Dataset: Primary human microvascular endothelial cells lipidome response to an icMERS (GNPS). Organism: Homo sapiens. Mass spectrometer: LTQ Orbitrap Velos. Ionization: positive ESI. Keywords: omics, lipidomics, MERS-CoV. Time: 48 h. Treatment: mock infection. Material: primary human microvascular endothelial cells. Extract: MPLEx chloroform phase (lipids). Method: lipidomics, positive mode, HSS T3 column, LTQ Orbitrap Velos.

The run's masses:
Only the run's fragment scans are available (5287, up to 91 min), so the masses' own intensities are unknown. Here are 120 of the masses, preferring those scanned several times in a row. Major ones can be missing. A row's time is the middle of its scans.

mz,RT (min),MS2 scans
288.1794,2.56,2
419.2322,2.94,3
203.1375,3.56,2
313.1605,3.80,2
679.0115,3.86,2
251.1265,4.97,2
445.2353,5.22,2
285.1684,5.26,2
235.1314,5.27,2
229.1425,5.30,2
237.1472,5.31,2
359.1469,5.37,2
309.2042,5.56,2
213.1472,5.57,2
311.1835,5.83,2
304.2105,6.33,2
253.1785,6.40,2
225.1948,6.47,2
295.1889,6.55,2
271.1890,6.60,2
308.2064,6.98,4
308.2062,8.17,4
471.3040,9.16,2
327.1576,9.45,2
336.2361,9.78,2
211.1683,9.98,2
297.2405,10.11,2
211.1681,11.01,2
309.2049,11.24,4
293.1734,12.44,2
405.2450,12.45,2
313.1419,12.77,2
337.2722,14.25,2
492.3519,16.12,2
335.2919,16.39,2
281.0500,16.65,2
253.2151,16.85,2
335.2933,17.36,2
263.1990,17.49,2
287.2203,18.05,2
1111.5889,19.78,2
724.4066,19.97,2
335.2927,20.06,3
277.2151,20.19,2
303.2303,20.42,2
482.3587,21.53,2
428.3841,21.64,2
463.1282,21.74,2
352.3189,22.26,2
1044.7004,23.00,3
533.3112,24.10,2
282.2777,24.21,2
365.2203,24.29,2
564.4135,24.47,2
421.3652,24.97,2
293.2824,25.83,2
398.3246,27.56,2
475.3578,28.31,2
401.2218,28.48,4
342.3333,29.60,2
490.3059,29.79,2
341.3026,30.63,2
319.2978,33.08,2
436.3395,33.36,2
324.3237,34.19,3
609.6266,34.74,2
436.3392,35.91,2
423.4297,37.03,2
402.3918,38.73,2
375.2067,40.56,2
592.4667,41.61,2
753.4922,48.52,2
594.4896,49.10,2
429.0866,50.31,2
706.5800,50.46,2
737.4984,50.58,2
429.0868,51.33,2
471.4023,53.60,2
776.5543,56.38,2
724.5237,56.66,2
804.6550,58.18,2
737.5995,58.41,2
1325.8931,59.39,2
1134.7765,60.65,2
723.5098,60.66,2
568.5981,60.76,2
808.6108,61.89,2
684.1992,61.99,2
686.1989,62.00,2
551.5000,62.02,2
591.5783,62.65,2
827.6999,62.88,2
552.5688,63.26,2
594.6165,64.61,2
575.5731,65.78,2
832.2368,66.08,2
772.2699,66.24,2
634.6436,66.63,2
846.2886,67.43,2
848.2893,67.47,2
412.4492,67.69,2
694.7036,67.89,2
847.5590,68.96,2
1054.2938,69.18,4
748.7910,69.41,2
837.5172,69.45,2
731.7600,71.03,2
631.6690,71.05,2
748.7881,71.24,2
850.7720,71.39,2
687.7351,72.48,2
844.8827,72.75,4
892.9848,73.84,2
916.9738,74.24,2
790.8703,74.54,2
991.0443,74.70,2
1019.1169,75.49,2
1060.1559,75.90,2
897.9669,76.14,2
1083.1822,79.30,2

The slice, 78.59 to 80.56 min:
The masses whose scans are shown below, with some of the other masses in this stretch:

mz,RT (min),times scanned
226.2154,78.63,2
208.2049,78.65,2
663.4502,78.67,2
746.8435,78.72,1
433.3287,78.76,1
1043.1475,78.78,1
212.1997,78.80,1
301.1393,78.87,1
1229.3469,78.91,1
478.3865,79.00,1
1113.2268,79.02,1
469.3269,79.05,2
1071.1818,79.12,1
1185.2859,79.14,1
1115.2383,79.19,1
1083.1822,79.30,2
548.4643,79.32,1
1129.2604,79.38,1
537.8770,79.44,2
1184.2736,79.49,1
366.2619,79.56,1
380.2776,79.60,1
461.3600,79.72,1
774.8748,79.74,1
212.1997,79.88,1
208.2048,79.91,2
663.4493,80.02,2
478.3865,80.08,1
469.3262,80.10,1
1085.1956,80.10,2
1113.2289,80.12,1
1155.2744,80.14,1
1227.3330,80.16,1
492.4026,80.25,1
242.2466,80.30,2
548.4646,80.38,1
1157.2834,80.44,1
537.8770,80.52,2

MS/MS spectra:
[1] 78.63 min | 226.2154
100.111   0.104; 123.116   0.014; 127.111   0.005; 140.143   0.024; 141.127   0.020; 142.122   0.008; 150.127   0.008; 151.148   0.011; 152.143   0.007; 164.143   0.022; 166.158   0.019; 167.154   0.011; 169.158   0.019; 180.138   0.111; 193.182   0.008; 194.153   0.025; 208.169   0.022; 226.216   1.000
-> Tentative composition C14H28NO+. (p = 0.51).
Peak formulas, by exact mass:
  100.111 = C6H14N+
  123.116 = C9H15+
  127.111 = C8H15O+ (loss of C6H13N)
  140.143 = C9H18N+ (loss of C5H10O)
  141.127 = C9H17O+ (loss of C5H11N)
  142.122 = C8H16NO+ (loss of C6H12)
  151.148 = C11H19+ (loss of C3H9NO)
  152.143 = C10H18N+ (loss of C4H10O)
  164.143 = C11H18N+
  166.158 = C11H20N+ (loss of C3H8O)
  169.158 = C11H21O+ (loss of C3H7N)
  226.216 = C14H28NO+ precursor

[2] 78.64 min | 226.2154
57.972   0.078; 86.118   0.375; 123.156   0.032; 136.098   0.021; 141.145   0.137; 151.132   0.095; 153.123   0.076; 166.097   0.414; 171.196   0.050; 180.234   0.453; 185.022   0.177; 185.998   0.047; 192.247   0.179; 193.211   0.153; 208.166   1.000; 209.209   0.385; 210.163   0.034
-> Tentative composition C14H28NO+. A better scan would help confirm this. Much of the strong signal is not assigned to this ion.

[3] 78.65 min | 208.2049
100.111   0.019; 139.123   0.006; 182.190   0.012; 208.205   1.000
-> The ion is C14H26N+. (p = 0.99).
Peak formulas, by exact mass:
  100.111 = C6H14N+
  182.190 = C12H24N+ (loss of C2H2)
  208.205 = C14H26N+ precursor

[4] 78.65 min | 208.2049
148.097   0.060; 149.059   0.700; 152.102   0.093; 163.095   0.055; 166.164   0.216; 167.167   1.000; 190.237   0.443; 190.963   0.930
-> Tentative composition C14H26N+.

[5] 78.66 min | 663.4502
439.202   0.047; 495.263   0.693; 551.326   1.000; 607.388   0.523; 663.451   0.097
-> [M+H]+ of C42H63O4P; probably Tris(2,4-di-tert-butylphenyl)phosphate, CC(C)(C)c1ccc(OP(=O)(Oc2ccc(C(C)(C)C)cc2C(C)(C)C)Oc2ccc(C(C)(C)C)cc2C(C)(C)C)c(C(C)(C)C)c1 or a near isomer. (p = 0.75). Class: Organic phosphoric acids and derivatives.
Peak formulas, by exact mass:
  439.202 = C26H32O4P+
  495.263 = C30H40O4P+
  551.326 = C34H48O4P+
  607.388 = C38H56O4P+ (loss of C4H8)
  663.451 = C42H64O4P+ precursor
Candidates for C42H63O4P [M+H]+, with the chance of each:
  Tris(2,4-di-tert-butylphenyl)phosphate, CC(C)(C)c1ccc(OP(=O)(Oc2ccc(C(C)(C)C)cc2C(C)(C)C)Oc2ccc(C(C)(C)C)cc2C(C)(C)C)c(C(C)(C)C)c1 (0.40)
  tris(3,5-ditert-butylphenyl) phosphate, CC(C)(C)c1cc(OP(=O)(Oc2cc(C(C)(C)C)cc(C(C)(C)C)c2)Oc2cc(C(C)(C)C)cc(C(C)(C)C)c2)cc(C(C)(C)C)c1 (0.04)
  other (0.56)

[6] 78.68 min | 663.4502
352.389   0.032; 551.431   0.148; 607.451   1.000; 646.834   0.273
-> The ion is C42H64O4P+. A better scan would help confirm this. Much of the strong signal is not assigned to this ion.

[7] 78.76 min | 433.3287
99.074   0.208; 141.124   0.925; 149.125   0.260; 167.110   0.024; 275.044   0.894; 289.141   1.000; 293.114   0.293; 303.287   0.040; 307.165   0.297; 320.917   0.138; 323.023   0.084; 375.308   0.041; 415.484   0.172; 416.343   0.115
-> Tentative composition C27H45O4+. Much of the strong signal is not assigned to this ion.

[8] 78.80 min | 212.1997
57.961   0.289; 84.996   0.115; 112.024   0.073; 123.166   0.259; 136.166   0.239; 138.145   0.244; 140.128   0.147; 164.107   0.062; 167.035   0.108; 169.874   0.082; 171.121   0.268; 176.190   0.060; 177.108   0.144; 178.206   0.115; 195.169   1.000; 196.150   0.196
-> Tentative composition C13H26NO+. Much of the strong signal is not assigned to this ion.

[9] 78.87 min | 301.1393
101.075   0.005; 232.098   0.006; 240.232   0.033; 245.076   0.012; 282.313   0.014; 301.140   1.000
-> Ion C16H22NaO4+, likely [M+Na]+ of C16H22O4; structure open.

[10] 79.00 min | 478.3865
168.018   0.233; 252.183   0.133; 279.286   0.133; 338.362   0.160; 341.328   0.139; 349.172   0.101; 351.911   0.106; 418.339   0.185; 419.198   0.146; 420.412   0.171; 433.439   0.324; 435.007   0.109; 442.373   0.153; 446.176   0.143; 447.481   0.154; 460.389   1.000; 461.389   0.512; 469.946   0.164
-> Tentative composition C29H52NO4+. A better scan would help confirm this.

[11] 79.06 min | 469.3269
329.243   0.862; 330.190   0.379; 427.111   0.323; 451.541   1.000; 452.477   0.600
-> Tentative composition C28H46NaO4+. A better scan would help confirm this.

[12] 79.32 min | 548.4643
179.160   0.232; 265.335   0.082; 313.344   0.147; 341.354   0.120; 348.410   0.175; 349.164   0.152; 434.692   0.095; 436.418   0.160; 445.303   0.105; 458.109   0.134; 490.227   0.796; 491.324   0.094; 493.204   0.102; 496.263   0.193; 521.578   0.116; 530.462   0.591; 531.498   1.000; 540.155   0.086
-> Tentative composition C34H62NO4+.

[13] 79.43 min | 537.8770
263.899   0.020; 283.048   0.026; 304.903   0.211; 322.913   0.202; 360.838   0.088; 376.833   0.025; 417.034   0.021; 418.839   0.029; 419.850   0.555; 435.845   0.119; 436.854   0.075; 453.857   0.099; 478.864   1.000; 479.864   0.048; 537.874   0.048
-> Reads as inorganic or metal-containing ion. (p = 0.80)

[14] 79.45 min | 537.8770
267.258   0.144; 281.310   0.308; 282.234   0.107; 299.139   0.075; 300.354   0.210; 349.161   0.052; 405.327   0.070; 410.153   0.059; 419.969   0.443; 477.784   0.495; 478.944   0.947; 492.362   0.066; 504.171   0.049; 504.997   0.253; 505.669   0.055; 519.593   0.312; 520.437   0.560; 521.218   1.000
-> Reads as inorganic or metal-containing ion. A better scan would help confirm this. (p = 0.78)

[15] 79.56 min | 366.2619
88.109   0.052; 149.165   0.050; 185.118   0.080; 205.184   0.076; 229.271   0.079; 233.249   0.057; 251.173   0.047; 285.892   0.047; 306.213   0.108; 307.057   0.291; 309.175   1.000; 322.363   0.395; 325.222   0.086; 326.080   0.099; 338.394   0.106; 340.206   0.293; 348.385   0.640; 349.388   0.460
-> Tentative composition C21H36NO4+. A better scan would help confirm this. Much of the strong signal is not assigned to this ion.

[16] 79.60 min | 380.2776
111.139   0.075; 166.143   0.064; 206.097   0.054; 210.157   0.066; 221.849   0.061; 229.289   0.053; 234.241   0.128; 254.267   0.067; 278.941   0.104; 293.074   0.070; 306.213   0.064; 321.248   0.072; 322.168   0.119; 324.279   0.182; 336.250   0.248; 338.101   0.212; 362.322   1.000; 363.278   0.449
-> Tentative composition C22H38NO4+.

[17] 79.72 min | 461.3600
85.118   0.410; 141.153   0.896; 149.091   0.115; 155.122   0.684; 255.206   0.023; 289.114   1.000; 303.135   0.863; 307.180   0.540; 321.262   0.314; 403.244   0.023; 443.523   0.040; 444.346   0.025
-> Tentative composition C29H49O4+. Another ion of the same compound would help confirm this. Much of the strong signal is not assigned to this ion.

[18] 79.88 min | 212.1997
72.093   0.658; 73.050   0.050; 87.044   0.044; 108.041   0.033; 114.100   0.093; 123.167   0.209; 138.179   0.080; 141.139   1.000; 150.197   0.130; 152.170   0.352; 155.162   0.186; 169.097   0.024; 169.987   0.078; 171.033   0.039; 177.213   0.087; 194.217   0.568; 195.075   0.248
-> Tentative composition C13H26NO+.

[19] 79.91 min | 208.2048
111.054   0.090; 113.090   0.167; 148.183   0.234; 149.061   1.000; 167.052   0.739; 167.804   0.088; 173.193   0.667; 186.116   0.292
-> Tentative composition C14H26N+. Much of the strong signal is not assigned to this ion.

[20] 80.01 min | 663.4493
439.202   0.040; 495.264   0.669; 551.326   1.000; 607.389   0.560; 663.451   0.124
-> [M+H]+ of C42H63O4P; probably Tris(2,4-di-tert-butylphenyl)phosphate, CC(C)(C)c1ccc(OP(=O)(Oc2ccc(C(C)(C)C)cc2C(C)(C)C)Oc2ccc(C(C)(C)C)cc2C(C)(C)C)c(C(C)(C)C)c1 or a near isomer. (p = 0.75). Class: Organic phosphoric acids and derivatives.
Peak formulas, by exact mass:
  439.202 = C26H32O4P+
  495.264 = C30H40O4P+
  551.326 = C34H48O4P+
  607.389 = C38H56O4P+ (loss of C4H8)
  663.451 = C42H64O4P+ precursor
Candidates for C42H63O4P [M+H]+, with the chance of each:
  Tris(2,4-di-tert-butylphenyl)phosphate, CC(C)(C)c1ccc(OP(=O)(Oc2ccc(C(C)(C)C)cc2C(C)(C)C)Oc2ccc(C(C)(C)C)cc2C(C)(C)C)c(C(C)(C)C)c1 (0.43)
  tris(3,5-ditert-butylphenyl) phosphate, CC(C)(C)c1cc(OP(=O)(Oc2cc(C(C)(C)C)cc(C(C)(C)C)c2)Oc2cc(C(C)(C)C)cc(C(C)(C)C)c2)cc(C(C)(C)C)c1 (0.04)
  other (0.53)

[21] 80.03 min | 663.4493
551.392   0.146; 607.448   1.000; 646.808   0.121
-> The ion is C42H64O4P+. A better scan would help confirm this. Much of the strong signal is not assigned to this ion.

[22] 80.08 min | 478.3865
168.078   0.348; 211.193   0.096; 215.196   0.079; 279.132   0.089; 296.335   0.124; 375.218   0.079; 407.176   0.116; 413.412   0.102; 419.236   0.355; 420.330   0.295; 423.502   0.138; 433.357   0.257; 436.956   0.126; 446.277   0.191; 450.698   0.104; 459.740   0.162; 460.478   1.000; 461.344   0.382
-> Tentative composition C29H52NO4+. A better scan would help confirm this.

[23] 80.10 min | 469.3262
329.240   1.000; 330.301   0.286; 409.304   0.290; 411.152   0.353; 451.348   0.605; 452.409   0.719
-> Tentative composition C28H46NaO4+. A better scan would help confirm this.

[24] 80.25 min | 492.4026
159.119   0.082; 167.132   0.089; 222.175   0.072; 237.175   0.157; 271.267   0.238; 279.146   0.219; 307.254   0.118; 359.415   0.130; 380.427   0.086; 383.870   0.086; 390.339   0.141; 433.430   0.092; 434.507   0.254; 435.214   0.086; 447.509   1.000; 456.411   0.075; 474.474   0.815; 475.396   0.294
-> Tentative composition C30H54NO4+. A better scan would help confirm this.

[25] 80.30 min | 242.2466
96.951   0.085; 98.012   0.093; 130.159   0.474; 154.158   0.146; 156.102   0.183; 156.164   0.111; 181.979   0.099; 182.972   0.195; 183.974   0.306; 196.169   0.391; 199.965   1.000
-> By mass alone: 154.158 C10H20N+, 130.159 C8H20N+.

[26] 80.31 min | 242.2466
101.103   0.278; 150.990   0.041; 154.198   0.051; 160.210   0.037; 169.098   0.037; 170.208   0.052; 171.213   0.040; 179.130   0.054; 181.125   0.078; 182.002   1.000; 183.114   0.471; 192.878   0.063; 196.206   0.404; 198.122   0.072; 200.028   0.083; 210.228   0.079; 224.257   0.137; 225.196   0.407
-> Tentative composition C15H32NO+. Much of the strong signal is not assigned to this ion.

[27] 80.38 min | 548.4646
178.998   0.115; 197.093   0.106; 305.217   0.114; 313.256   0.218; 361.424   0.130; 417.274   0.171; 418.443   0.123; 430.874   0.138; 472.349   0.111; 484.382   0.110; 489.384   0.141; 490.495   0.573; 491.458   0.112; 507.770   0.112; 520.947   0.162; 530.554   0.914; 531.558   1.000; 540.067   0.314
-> The ion is C34H62NO4+. A better scan would help confirm this.

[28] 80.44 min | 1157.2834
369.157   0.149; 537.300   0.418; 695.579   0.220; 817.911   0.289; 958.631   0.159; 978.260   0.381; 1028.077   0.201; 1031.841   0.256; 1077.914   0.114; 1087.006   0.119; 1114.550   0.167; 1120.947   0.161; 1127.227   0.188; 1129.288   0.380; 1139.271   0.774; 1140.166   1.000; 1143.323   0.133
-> Neutral losses: H2O to 1139.271, CO to 1129.288.

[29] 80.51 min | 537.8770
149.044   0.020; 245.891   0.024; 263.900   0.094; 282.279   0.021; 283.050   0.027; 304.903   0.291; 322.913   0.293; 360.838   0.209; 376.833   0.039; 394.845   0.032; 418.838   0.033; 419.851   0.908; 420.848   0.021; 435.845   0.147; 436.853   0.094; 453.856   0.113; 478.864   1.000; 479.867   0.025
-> Reads as inorganic or metal-containing ion. (p = 0.80)

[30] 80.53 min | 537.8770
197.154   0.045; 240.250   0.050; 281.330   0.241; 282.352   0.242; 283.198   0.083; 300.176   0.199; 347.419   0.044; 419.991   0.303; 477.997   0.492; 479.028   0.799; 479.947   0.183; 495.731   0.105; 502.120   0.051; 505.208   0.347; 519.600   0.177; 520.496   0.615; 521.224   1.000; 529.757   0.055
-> Reads as inorganic or metal-containing ion. A better scan would help confirm this. (p = 0.78)

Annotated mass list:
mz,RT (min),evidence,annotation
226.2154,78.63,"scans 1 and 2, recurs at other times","tentatively C14H28NO+ (perhaps background, or a peak's tail)"
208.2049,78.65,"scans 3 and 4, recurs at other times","C14H26N+ (perhaps background, or a peak's tail)"
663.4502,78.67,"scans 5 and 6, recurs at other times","likely Tris(2,4-di-tert-butylphenyl)phosphate or an isomer, C42H63O4P [M+H]+, usually a lab contaminant (perhaps background, or a peak's tail)"
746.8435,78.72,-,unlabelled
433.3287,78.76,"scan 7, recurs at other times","tentatively C27H45O4+ (the spectrum may be mixed) (perhaps background, or a peak's tail)"
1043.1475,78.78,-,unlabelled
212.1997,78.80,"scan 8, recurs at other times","tentatively C13H26NO+ (the spectrum may be mixed) (perhaps background, or a peak's tail)"
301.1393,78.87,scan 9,probably C16H22O4 [M+Na]+
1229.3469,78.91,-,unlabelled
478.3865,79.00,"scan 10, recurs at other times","tentatively C29H52NO4+ (perhaps background, or a peak's tail)"
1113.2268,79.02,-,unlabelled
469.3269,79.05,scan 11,tentatively C28H46NaO4+
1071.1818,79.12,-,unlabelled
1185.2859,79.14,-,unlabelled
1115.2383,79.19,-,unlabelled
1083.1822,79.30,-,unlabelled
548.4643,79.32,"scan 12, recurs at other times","tentatively C34H62NO4+ (perhaps background, or a peak's tail)"
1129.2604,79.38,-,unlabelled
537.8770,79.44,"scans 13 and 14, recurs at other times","probably an inorganic or metal-containing ion (perhaps background, or a peak's tail)"
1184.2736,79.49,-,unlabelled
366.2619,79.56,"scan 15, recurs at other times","tentatively C21H36NO4+ (the spectrum may be mixed) (perhaps background, or a peak's tail)"
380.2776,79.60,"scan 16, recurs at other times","tentatively C22H38NO4+ (perhaps background, or a peak's tail)"
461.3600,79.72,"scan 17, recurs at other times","tentatively C29H49O4+ (the spectrum may be mixed) (perhaps background, or a peak's tail)"
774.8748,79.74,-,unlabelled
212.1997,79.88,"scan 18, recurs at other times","tentatively C13H26NO+ (perhaps background, or a peak's tail)"
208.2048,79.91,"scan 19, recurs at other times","tentatively C14H26N+ (the spectrum may be mixed) (perhaps background, or a peak's tail)"
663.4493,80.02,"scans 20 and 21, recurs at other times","likely Tris(2,4-di-tert-butylphenyl)phosphate or an isomer, C42H63O4P [M+H]+, usually a lab contaminant (perhaps background, or a peak's tail)"
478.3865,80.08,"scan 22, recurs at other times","tentatively C29H52NO4+ (perhaps background, or a peak's tail)"
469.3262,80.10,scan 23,tentatively C28H46NaO4+
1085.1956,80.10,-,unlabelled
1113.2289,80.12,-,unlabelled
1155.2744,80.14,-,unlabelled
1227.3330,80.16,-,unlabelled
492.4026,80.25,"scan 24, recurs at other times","tentatively C30H54NO4+ (perhaps background, or a peak's tail)"
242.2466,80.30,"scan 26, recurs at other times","tentatively C15H32NO+ (the spectrum may be mixed) (perhaps background, or a peak's tail)"
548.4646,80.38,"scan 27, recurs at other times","probably C34H62NO4+ (perhaps background, or a peak's tail)"
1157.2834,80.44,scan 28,unlabelled
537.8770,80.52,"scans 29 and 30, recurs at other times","probably an inorganic or metal-containing ion (perhaps background, or a peak's tail)"